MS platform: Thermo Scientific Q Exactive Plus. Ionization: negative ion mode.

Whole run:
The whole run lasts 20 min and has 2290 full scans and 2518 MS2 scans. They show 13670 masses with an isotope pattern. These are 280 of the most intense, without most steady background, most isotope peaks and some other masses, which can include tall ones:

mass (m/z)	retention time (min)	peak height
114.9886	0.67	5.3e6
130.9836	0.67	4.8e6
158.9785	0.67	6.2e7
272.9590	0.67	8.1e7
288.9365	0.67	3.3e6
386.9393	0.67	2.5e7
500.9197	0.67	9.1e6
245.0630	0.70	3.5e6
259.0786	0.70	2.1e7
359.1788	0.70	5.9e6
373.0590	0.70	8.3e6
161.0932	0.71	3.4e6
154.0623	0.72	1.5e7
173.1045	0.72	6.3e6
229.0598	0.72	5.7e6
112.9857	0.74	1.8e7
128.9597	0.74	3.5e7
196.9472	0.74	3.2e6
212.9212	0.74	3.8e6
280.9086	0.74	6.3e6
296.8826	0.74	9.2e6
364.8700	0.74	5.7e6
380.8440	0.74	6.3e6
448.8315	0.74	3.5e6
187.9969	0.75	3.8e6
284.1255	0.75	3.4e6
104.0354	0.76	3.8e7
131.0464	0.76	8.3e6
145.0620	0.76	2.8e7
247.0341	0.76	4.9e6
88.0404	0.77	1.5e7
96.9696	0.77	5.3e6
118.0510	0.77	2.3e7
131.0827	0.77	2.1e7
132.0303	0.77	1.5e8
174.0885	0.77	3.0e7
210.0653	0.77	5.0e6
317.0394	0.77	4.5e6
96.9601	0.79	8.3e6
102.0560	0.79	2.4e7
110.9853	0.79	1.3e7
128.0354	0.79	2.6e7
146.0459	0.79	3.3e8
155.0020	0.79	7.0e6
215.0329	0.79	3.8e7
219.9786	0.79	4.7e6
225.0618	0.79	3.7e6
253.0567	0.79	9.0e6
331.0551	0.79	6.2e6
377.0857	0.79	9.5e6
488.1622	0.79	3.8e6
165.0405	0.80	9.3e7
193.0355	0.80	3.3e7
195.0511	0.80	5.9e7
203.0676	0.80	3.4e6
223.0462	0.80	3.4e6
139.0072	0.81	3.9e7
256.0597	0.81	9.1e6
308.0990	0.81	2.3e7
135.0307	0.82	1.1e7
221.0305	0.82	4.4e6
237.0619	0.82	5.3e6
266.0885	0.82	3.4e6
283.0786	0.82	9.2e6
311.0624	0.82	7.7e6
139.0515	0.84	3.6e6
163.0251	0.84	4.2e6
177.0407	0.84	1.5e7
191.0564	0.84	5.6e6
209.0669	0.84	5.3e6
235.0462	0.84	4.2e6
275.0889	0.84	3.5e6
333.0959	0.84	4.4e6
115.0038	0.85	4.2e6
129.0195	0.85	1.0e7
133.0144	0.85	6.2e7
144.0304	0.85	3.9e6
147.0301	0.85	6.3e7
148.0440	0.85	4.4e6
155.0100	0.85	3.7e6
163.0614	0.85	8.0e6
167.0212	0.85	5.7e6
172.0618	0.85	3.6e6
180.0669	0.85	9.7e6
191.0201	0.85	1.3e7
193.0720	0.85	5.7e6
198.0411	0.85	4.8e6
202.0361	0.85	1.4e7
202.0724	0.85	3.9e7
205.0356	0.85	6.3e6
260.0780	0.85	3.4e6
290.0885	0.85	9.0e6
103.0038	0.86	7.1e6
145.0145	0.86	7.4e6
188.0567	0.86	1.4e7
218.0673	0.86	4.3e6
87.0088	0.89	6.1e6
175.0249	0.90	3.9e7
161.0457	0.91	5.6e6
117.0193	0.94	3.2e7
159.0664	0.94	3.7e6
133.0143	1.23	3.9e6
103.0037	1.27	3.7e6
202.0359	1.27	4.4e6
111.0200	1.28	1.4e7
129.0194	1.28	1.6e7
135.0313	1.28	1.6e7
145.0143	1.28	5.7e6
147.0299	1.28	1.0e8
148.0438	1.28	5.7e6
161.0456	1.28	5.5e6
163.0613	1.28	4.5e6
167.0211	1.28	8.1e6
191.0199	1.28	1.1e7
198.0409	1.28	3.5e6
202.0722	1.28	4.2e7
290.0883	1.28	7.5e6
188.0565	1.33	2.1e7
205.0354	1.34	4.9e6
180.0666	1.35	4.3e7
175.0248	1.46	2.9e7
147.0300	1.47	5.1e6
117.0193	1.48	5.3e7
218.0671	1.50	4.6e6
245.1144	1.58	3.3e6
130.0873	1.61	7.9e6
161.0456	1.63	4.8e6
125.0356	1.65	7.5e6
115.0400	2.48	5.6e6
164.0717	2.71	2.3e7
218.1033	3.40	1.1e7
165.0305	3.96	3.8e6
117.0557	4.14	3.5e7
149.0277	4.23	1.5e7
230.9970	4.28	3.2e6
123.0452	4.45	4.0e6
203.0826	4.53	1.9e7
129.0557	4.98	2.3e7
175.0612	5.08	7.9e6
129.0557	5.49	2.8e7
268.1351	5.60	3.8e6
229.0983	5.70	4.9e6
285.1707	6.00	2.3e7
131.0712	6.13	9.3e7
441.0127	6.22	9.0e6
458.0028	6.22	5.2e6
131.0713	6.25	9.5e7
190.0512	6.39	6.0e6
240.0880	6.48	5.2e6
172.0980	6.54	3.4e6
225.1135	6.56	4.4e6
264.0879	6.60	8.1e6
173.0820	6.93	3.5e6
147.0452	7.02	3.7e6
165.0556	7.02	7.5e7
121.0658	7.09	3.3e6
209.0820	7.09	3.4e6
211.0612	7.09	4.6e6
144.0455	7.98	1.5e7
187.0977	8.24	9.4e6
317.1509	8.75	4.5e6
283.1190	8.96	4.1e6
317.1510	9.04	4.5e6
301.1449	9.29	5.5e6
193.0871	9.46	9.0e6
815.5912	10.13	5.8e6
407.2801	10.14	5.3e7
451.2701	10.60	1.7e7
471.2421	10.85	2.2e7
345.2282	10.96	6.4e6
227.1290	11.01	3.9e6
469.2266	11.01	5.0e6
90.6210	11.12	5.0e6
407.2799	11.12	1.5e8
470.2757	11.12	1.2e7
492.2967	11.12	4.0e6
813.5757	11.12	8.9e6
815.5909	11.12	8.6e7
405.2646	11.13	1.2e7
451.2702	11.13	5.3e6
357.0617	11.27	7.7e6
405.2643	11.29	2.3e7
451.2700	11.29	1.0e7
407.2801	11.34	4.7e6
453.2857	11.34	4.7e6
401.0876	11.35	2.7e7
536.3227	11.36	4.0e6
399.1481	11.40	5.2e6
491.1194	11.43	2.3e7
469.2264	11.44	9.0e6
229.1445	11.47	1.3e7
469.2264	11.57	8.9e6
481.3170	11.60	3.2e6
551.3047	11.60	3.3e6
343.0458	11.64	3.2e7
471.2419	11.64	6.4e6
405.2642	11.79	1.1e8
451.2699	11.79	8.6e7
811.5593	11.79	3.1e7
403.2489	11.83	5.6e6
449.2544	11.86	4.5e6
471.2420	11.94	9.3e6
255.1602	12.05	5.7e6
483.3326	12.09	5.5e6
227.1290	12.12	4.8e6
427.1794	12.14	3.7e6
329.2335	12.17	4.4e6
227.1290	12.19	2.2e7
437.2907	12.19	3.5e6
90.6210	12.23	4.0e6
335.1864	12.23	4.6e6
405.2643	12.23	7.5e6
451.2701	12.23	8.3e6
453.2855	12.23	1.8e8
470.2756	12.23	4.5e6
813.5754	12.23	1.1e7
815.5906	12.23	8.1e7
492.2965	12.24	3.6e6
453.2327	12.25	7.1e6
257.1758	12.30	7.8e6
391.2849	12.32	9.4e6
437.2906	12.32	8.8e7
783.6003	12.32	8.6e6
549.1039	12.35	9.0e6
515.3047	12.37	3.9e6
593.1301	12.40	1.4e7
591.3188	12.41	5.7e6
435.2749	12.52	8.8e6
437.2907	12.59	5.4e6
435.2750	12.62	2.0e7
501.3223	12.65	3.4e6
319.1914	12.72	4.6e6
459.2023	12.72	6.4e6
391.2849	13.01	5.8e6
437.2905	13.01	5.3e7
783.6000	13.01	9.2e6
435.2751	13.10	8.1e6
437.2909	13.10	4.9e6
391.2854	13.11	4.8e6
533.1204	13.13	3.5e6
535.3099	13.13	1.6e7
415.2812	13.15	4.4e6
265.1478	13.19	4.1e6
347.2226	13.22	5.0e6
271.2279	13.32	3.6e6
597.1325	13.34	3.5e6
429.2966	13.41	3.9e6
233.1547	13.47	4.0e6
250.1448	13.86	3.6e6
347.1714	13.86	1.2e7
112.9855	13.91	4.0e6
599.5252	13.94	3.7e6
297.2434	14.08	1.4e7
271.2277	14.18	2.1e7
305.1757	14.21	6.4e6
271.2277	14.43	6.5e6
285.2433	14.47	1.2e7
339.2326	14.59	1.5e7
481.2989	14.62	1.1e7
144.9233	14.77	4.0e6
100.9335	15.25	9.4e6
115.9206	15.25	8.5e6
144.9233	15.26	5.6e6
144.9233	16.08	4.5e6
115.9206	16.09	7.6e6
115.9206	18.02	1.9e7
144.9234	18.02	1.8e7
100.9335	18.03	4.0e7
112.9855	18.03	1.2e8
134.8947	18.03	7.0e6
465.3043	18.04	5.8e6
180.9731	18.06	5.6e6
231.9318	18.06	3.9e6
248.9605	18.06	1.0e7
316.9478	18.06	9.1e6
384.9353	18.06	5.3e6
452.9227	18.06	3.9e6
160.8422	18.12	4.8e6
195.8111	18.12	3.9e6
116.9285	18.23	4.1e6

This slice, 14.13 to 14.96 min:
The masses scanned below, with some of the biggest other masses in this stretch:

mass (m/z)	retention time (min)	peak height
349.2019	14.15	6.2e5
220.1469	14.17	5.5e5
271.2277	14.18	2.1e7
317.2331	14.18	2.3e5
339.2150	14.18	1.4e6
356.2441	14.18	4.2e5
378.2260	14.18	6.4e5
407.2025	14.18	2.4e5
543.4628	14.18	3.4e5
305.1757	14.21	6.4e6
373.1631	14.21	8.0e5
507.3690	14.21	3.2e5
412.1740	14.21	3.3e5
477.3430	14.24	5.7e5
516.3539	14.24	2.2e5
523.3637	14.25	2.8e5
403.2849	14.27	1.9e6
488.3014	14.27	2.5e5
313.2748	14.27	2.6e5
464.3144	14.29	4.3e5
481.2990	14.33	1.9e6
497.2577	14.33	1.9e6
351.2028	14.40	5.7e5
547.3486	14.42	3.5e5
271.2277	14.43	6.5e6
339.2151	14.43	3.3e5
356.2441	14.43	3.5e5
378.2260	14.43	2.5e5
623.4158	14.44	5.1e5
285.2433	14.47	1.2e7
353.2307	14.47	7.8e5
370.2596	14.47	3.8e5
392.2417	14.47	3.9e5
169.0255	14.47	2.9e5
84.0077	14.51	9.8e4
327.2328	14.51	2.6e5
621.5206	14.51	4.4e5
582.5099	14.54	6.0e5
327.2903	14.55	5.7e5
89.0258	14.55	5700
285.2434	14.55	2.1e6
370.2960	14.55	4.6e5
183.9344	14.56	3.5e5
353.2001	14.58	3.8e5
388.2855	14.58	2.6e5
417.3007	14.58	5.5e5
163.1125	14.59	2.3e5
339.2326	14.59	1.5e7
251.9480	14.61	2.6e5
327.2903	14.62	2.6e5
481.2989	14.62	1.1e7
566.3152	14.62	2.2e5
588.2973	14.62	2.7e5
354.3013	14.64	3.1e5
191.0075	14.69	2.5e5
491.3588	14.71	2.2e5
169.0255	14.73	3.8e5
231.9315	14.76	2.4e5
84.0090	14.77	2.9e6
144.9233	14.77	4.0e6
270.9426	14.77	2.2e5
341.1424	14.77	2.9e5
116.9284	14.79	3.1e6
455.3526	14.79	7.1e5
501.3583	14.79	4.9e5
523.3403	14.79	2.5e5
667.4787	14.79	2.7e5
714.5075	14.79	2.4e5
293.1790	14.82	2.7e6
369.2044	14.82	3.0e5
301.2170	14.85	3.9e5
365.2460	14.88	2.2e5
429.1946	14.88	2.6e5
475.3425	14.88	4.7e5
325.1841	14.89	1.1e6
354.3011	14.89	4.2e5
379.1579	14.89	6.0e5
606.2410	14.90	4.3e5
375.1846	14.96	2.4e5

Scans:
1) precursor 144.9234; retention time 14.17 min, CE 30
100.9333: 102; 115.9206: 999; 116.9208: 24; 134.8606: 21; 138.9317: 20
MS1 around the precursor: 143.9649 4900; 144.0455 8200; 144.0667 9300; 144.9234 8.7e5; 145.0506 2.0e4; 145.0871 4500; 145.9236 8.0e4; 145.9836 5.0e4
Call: Likely iron adduct ion: FeC2HO4-. This scan alone may not settle the call. (p = 0.94)

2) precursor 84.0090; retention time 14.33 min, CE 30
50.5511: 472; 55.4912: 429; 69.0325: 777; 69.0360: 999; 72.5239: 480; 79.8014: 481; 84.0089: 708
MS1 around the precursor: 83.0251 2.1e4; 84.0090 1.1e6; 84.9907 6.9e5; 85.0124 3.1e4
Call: Tentative composition C3H2NO2-. May be an in-source fragment. Some main peaks are unassigned, so the spectrum may be mixed.

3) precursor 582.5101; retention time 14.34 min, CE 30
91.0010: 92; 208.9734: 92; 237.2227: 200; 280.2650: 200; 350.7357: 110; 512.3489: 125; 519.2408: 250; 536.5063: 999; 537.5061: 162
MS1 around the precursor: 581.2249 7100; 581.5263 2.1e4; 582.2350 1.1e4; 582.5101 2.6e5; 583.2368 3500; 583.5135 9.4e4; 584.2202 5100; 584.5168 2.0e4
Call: Composition C35H68NO5-; not identified further. (p = 0.97). Likely class: Sphingolipids. This scan alone may not settle the call.
Fragment ions: 536.5063: C34H66NO3-; 280.2650: C18H34NO-; 237.2227: C16H29O-

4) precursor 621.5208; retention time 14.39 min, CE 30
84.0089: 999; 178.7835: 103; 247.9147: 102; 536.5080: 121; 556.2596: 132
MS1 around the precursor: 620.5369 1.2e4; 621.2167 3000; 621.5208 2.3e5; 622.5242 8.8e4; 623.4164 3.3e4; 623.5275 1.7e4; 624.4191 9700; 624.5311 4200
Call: Formula candidates: C37H69N2O5-, score 0.49.

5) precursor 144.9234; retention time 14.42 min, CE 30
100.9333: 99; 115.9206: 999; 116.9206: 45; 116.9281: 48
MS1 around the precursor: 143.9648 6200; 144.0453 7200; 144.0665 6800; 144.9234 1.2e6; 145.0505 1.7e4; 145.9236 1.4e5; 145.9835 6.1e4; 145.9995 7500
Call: Reads as inorganic or metal-containing ion. This scan alone may not settle the call. (p = 0.77)

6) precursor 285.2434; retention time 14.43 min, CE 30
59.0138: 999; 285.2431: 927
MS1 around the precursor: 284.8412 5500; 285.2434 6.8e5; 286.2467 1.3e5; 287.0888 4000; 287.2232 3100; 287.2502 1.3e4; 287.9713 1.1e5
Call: Composition C17H33O3-; not identified further. This scan alone may not settle the call. (p = 0.98).
Fragment ions: 285.2431: C17H33O3- (precursor); 59.0138: C2H3O2-

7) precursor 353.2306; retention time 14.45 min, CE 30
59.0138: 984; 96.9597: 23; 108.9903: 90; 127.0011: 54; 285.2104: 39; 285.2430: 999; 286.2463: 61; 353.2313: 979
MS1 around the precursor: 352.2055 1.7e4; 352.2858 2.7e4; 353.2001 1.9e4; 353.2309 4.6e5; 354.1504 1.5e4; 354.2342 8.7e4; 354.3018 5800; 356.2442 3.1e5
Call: Tentative composition C20H33O5-. (p = 0.60).
Fragment ions: 353.2313: C20H33O5- (precursor); 59.0138: C2H3O2-

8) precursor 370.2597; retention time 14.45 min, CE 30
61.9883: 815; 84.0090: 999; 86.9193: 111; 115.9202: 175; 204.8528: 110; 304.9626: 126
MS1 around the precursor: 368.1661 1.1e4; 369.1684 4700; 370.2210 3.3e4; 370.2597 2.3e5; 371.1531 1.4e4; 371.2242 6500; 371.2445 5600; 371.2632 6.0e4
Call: Tentative composition C20H36NO5-. (p = 0.80).
Fragment ions: 84.0090: C3H2NO2-

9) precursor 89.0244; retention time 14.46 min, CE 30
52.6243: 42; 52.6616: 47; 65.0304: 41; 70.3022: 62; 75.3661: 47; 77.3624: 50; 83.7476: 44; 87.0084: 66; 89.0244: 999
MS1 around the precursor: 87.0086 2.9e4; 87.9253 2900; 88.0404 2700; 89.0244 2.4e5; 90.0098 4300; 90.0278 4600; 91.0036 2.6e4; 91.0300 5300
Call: Composition C3H5O3-; not identified further. This scan alone may not settle the call.

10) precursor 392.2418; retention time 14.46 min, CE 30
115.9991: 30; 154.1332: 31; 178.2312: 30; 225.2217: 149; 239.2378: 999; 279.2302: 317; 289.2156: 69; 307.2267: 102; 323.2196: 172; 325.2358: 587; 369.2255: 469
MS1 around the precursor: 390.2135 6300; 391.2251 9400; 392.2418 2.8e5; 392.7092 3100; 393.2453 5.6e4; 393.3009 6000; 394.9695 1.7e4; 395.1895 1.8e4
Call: Tentative composition C20H35NNaO5-. This ion alone may not settle the call. (p = 0.78).
Fragment ions: 325.2358: C17H34NaO4-; 323.2196: C17H32NaO4-; 307.2267: C19H31O3-; 289.2156: C17H30NaO2-; 279.2302: C16H32NaO2-; 239.2378: C16H31O-; 225.2217: C15H29O-

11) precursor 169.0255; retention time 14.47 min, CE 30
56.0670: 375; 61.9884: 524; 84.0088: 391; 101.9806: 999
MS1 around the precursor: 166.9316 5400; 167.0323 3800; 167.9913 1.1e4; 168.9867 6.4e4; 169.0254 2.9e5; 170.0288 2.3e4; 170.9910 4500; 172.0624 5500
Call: Tentative composition C6H5N2O4-. Some main peaks are unassigned, so the spectrum may be mixed.

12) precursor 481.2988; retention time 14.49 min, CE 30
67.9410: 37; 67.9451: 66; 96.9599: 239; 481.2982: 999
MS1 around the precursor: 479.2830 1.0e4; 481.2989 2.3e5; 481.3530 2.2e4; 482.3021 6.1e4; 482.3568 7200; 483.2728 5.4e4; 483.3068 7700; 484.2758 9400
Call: Likely formula C27H46O5S ([M-H]-, ion C27H45O5S-). (p = 0.74).
Structure candidates for C27H46O5S [M-H]-, most likely first: 16% larsucosterol, CC(CCCC(C)(C)O)C1CCC2C3CC=C4CC(OS(=O)(=O)O)CCC4(C)C3CCC12C; 6% hydroxycholesterol 24-sulfate, CC(C)C(CCC(C)C1CCC2C3CC=C4CC(O)CCC4(C)C3CCC12C)OS(=O)(=O)O; 6% hydroxycholesterol 3-sulfate, CC(C)C(O)CCC(C)C1CCC2C3CC=C4CC(OS(=O)(=O)O)CCC4(C)C3CCC12C; 72% none of these
Fragment ions: 481.2982: C27H45O5S- (precursor); 96.9599: HO4S-

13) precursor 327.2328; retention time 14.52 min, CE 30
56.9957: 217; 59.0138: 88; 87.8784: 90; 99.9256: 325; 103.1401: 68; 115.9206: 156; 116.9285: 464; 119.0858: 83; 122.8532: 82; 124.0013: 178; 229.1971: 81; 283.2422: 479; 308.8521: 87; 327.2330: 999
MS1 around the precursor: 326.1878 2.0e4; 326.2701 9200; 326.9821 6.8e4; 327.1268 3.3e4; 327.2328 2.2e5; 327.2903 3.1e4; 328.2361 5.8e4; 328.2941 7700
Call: A weak lead: FA 22:6, C22H32O2, [M-H]-.

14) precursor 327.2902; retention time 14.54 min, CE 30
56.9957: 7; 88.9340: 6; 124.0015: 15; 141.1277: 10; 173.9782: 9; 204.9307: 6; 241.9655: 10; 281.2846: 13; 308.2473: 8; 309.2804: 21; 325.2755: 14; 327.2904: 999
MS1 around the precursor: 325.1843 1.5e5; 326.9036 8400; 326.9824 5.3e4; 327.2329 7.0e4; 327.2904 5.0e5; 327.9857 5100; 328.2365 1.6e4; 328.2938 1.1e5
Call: Composition C20H39O3-; not identified further.

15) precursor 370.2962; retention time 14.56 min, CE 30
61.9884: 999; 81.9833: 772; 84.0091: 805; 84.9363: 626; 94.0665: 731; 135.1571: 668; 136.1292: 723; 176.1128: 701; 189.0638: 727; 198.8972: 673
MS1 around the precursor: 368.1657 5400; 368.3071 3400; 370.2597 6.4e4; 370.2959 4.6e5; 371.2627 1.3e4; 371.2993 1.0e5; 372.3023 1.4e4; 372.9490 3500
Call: Composition C21H40NO4-; not identified further. Some main peaks are unassigned, so the spectrum may be mixed.

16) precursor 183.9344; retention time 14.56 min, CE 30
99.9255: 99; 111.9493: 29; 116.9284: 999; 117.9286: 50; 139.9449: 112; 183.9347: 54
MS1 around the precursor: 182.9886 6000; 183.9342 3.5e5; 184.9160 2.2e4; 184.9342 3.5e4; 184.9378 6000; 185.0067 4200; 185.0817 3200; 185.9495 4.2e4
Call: Reads as inorganic or metal-containing ion. (p = 0.80)

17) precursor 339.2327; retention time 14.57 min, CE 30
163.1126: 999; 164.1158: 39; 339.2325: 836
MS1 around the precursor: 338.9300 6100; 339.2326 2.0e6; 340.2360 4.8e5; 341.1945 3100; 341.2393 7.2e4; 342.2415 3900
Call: Likely 2,2`-Methylenebis(6-tert-butyl-p-cresol), Cc1cc(Cc2cc(C)cc(C(C)(C)C)c2O)c(O)c(C(C)(C)C)c1 (C23H32O2, [M-H]-). (p = 0.88). Likely class: Benzene and substituted derivatives.
Structure candidates for C23H32O2 [M-H]-, most likely first: 88% 2,2`-Methylenebis(6-tert-butyl-p-cresol), Cc1cc(Cc2cc(C)cc(C(C)(C)C)c2O)c(O)c(C(C)(C)C)c1; 12% none of these
Fragment ions: 339.2325: C23H31O2- (precursor); 163.1126: C11H15O-

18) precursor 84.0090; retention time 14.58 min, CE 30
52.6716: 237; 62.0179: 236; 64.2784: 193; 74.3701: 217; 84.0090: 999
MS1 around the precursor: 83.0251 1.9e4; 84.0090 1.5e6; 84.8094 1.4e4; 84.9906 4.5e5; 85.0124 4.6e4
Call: Tentative composition C3H2NO2-. May be an in-source fragment.

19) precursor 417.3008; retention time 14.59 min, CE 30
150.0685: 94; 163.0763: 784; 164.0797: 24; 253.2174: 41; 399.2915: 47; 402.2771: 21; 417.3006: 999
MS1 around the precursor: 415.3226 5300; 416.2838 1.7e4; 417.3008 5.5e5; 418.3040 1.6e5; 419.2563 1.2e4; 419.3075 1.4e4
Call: [M-H]- of C26H42O4; a weak lead is 11'-Carboxy-alpha-chromanol, Cc1c(C)c2c(c(C)c1O)CCC(C)(CCCC(C)CCCC(C)CCC(=O)O)O2 or something close to it. (p = 0.51).
Fragment ions: 417.3006: C26H41O4- (precursor); 399.2915: C26H39O3-; 253.2174: C16H29O2-; 163.0763: C10H11O2-; 150.0685: C9H10O2-•

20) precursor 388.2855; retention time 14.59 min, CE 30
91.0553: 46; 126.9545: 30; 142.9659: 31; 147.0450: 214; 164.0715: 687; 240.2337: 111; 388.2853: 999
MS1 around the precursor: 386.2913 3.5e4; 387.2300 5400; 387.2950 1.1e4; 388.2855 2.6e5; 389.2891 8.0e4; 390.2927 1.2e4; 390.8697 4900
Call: [M-H]- of C24H39NO3; a weak lead is Phe-C15:0, CCCCCCCCCCCCCCC(=O)NC(Cc1ccccc1)C(=O)O or something close to it. (p = 0.60).
Fragment ions: 388.2853: C24H38NO3- (precursor); 240.2337: C15H30NO-; 164.0715: C9H10NO2-; 147.0450: C9H7O2-; 91.0553: C7H7-

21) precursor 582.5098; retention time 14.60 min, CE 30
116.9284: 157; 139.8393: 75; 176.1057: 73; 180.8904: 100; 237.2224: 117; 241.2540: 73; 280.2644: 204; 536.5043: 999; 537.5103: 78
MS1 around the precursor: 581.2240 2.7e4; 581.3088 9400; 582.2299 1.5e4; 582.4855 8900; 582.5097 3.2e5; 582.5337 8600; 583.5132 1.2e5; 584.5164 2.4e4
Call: Composition C35H68NO5-; not identified further. (p = 1.00). Likely class: Sphingolipids.
Fragment ions: 536.5043: C34H66NO3-; 280.2644: C18H34NO-; 241.2540: C16H33O-; 237.2224: C16H29O-

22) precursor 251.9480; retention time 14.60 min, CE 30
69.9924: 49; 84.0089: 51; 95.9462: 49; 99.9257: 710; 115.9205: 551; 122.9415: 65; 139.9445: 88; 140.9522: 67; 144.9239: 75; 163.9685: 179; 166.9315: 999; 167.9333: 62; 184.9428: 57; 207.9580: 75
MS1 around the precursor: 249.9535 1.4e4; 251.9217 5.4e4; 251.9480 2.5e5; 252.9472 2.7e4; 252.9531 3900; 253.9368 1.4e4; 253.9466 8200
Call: Reads as inorganic or metal-containing ion. (p = 0.80)

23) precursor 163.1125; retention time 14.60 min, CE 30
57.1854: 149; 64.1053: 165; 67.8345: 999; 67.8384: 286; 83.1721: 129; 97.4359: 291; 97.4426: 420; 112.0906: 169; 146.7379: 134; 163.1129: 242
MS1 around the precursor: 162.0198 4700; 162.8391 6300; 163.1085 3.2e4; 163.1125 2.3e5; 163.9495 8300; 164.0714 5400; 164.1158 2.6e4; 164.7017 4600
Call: Appears at about the same time as scan 17, whose fragments include this mass, so it may be a piece formed before the scan. From this scan alone: Composition C11H15O-; not identified further. May be an in-source fragment. Some main peaks are unassigned, so the spectrum may be mixed.

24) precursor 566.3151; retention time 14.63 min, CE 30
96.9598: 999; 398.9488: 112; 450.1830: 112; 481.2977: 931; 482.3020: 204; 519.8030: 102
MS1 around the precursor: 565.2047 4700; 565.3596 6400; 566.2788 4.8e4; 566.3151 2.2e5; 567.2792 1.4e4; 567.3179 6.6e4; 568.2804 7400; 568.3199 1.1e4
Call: Formula candidates: C30H48NO7S-, score 0.10.

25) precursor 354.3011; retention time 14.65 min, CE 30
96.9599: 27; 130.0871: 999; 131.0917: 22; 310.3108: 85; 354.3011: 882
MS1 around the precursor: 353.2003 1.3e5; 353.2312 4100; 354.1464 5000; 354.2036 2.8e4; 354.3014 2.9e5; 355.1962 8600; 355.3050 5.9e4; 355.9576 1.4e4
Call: Likely formula C21H41NO3 ([M-H]-, ion C21H40NO3-). (p = 0.74). Likely class: Carboxylic acids and derivatives.
Structure candidates for C21H41NO3 [M-H]-, most likely first: 11% 3-methyl-2-(pentadecanoylamino)pentanoic acid, CCCCCCCCCCCCCCC(=O)NC(C(=O)O)C(C)CC; 5% 4-methyl-2-(pentadecanoylamino)pentanoic acid, CCCCCCCCCCCCCCC(=O)NC(CC(C)C)C(=O)O (in silico); 84% none of these
Fragment ions: 354.3011: C21H40NO3- (precursor); 310.3108: C20H40NO-; 130.0871: C6H12NO2-

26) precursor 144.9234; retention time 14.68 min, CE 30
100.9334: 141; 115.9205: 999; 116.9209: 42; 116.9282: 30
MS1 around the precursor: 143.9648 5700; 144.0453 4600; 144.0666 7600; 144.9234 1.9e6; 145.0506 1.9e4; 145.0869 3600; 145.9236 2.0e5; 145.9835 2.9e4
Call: Reads as inorganic or metal-containing ion. (p = 0.80)

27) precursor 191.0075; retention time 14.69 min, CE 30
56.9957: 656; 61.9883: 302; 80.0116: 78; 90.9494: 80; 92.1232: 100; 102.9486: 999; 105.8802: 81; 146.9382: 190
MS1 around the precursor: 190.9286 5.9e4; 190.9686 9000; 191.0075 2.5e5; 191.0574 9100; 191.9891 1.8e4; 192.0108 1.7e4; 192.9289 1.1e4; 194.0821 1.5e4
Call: Tentative composition C6H4N2NaO4-. This ion alone may not settle the call. Some main peaks are unassigned, so the spectrum may be mixed.

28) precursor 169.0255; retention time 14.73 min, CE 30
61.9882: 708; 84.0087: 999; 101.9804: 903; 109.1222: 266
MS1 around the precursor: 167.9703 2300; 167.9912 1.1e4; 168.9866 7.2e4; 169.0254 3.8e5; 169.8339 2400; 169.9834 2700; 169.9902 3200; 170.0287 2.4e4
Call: Tentative composition C6H5N2O4-. (p = 0.78).
Fragment ions: 84.0087: C3H2NO2-

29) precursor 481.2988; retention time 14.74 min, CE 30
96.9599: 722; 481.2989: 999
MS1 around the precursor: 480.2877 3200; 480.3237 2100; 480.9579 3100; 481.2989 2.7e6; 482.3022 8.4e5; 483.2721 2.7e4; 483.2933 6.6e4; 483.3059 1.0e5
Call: Tentative composition C27H45O5S-. (p = 0.67). Likely class: Steroids and steroid derivatives.
Structure candidates for C27H46O5S [M-H]-, most likely first: 16% larsucosterol, CC(CCCC(C)(C)O)C1CCC2C3CC=C4CC(OS(=O)(=O)O)CCC4(C)C3CCC12C; 6% hydroxycholesterol 24-sulfate, CC(C)C(CCC(C)C1CCC2C3CC=C4CC(O)CCC4(C)C3CCC12C)OS(=O)(=O)O; 5% hydroxycholesterol 3-sulfate, CC(C)C(O)CCC(C)C1CCC2C3CC=C4CC(OS(=O)(=O)O)CCC4(C)C3CCC12C; 73% none of these
Fragment ions: 481.2989: C27H45O5S- (precursor); 96.9599: HO4S-

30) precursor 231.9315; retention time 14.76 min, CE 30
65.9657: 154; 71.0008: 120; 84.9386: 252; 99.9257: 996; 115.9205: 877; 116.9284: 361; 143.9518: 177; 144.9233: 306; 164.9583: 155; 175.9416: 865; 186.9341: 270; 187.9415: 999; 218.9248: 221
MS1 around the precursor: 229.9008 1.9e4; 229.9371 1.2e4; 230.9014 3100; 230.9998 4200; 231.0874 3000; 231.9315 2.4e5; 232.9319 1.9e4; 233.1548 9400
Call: Reads as inorganic or metal-containing ion. (p = 0.80)

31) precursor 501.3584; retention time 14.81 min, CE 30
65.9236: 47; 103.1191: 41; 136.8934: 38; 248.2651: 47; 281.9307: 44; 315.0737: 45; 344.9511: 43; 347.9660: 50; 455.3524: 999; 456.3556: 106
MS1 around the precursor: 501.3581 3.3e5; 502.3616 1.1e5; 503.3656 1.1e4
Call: Composition C31H49O5-; not identified further. (p = 0.99). Likely class: Prenol lipids.
Fragment ions: 455.3524: C30H47O3-

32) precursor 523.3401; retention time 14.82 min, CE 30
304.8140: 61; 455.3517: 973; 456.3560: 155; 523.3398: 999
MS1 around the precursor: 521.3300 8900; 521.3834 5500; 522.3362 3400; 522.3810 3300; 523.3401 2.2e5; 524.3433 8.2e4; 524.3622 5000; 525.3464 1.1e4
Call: Elutes with scan 31, and together they fit one molecule, C30H48O3, as [M+HCOO]- there and [M-H+HCOONa]- here. That would make the ion C31H48NaO5-.

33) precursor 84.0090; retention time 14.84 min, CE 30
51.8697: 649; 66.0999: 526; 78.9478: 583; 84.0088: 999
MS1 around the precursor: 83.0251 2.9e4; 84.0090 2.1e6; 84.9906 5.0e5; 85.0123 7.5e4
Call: Tentative composition C3H2NO2-. May be an in-source fragment. Some main peaks are unassigned, so the spectrum may be mixed.

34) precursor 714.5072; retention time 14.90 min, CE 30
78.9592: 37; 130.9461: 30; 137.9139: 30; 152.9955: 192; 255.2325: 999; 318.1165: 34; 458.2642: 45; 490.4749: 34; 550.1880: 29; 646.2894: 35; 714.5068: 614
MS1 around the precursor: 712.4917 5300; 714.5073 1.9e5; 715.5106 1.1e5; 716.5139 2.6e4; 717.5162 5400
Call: Likely formula C39H74NO8P ([M-H]-, ion C39H73NO8P-). (p = 0.98). Likely class: Glycerophospholipids.
Structure candidates for C39H74NO8P [M-H]-, most likely first: 17% LNAPE 16:0/N-18:2, CCCCCC=CCC=CCCCCCCCC(=O)NCCOP(=O)(O)OCC(O)COC(=O)CCCCCCCCCCCCCCC; 4% CCCC=CCC=CCCCCCCCC(=O)NCCOP(=O)(O)OCC(O)COC(=O)CCCCCCCCCCCCCCCCC; 4% CCCCC=CCC=CCCCCCCCC(=O)NCCOP(=O)(O)OCC(O)COC(=O)CCCCCCCCCCCCCCCC; 4% CCCCCCC=CCC=CCCCCCCCC(=O)NCCOP(=O)(O)OCC(O)COC(=O)CCCCCCCCCCCCCC; 71% none of these
Fragment ions: 714.5068: C39H73NO8P- (precursor); 255.2325: C16H31O2-; 152.9955: C3H6O5P-

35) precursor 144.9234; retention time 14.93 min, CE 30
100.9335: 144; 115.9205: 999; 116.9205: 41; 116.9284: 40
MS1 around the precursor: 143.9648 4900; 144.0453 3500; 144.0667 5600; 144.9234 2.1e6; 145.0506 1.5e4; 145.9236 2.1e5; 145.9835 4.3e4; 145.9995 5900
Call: Reads as inorganic or metal-containing ion. (p = 0.80)

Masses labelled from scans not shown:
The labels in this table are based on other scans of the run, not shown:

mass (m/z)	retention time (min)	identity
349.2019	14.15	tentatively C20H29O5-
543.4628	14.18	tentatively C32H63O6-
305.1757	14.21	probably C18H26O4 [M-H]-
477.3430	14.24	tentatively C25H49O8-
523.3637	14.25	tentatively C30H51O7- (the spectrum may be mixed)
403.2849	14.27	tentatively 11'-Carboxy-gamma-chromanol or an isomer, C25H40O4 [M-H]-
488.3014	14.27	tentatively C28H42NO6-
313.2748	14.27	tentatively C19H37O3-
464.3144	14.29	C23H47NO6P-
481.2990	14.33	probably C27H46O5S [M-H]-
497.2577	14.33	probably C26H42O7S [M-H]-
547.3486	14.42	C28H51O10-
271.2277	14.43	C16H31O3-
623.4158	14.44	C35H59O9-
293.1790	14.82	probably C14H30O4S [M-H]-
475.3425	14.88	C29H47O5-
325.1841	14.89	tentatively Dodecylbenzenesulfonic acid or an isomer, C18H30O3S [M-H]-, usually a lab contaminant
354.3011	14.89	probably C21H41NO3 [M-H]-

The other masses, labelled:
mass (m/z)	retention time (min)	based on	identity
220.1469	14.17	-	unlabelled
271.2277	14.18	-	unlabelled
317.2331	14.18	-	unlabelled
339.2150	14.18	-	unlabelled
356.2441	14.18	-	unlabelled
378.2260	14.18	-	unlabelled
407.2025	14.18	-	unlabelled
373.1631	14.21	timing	probably [M-H+HCOONa]- of the molecule that gives 305.1757 (C18H26O4)
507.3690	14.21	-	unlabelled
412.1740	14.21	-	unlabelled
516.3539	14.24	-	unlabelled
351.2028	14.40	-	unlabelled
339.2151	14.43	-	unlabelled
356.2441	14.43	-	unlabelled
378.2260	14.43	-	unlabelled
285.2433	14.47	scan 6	probably C17H33O3-
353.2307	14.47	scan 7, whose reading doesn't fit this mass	unlabelled
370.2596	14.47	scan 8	tentatively C20H36NO5-
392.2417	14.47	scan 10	tentatively C20H35NNaO5-
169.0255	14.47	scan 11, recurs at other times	tentatively C6H5N2O4- (the spectrum may be mixed) (perhaps background, or a peak's tail)
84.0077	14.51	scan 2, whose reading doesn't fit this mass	unlabelled
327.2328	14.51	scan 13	tentatively FA 22:6, C22H32O2 [M-H]-
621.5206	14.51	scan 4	unlabelled
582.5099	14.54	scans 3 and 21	probably C35H68NO5-
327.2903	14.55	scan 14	probably C20H39O3-
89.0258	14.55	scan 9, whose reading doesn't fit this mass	unlabelled
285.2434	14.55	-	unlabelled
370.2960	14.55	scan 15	probably C21H40NO4- (the spectrum may be mixed)
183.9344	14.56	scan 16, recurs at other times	probably an inorganic or metal-containing ion (perhaps background, or a peak's tail)
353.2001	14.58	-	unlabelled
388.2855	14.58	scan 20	tentatively Phe-C15:0 or an isomer, C24H39NO3 [M-H]-
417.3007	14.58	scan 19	tentatively 11'-Carboxy-alpha-chromanol or an isomer, C26H42O4 [M-H]-
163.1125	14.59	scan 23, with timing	C11H15O-, probably an in-source fragment of the molecule that gives 339.2326 (likely 2,2`-Methylenebis(6-tert-butyl-p-cresol)), usually a lab contaminant
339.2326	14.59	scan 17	likely 2,2`-Methylenebis(6-tert-butyl-p-cresol), C23H32O2 [M-H]-, usually a lab contaminant
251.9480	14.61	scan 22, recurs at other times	probably an inorganic or metal-containing ion (perhaps background, or a peak's tail)
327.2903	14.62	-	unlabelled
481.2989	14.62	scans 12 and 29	probably C27H46O5S [M-H]-
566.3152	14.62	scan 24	unlabelled
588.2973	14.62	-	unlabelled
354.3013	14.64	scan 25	probably C21H41NO3 [M-H]-
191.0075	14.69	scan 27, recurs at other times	tentatively C6H4N2NaO4- (the spectrum may be mixed) (perhaps background, or a peak's tail)
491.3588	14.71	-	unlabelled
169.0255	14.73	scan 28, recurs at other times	tentatively C6H5N2O4- (perhaps background, or a peak's tail)
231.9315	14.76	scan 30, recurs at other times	probably an inorganic or metal-containing ion (perhaps background, or a peak's tail)
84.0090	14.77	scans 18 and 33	tentatively C3H2NO2-
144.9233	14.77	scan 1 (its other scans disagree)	probably an iron adduct ion
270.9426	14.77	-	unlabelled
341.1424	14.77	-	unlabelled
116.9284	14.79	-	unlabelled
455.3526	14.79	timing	probably [M-H]- of the molecule that gives 501.3583 (C30H48O3)
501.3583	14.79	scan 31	C31H49O5-, which with 455.3526 and 523.3403 fits [M+HCOO]- of C30H48O3
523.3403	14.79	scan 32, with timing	probably [M-H+HCOONa]- of the molecule that gives 501.3583 (C30H48O3)
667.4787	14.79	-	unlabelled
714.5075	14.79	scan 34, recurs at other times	probably C39H74NO8P [M-H]- (perhaps background, or a peak's tail)
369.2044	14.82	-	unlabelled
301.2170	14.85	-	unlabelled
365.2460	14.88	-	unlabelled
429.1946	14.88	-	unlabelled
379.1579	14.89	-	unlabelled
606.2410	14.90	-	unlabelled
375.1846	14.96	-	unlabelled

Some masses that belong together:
- At 14.21 min, 2 masses probably come from one molecule, C18H26O4: 305.1757 [M-H]- and 373.1631 [M-H+HCOONa]-.
- At 14.59 min, 2 masses probably come from one molecule, likely 2,2`-Methylenebis(6-tert-butyl-p-cresol) (C23H32O2), usually a lab contaminant: 339.2326 [M-H]- and 163.1125 fragment.
- At 14.79 min, 3 masses probably come from one molecule, C30H48O3: 501.3583 [M+HCOO]-, 455.3526 [M-H]- and 523.3403 [M-H+HCOONa]-.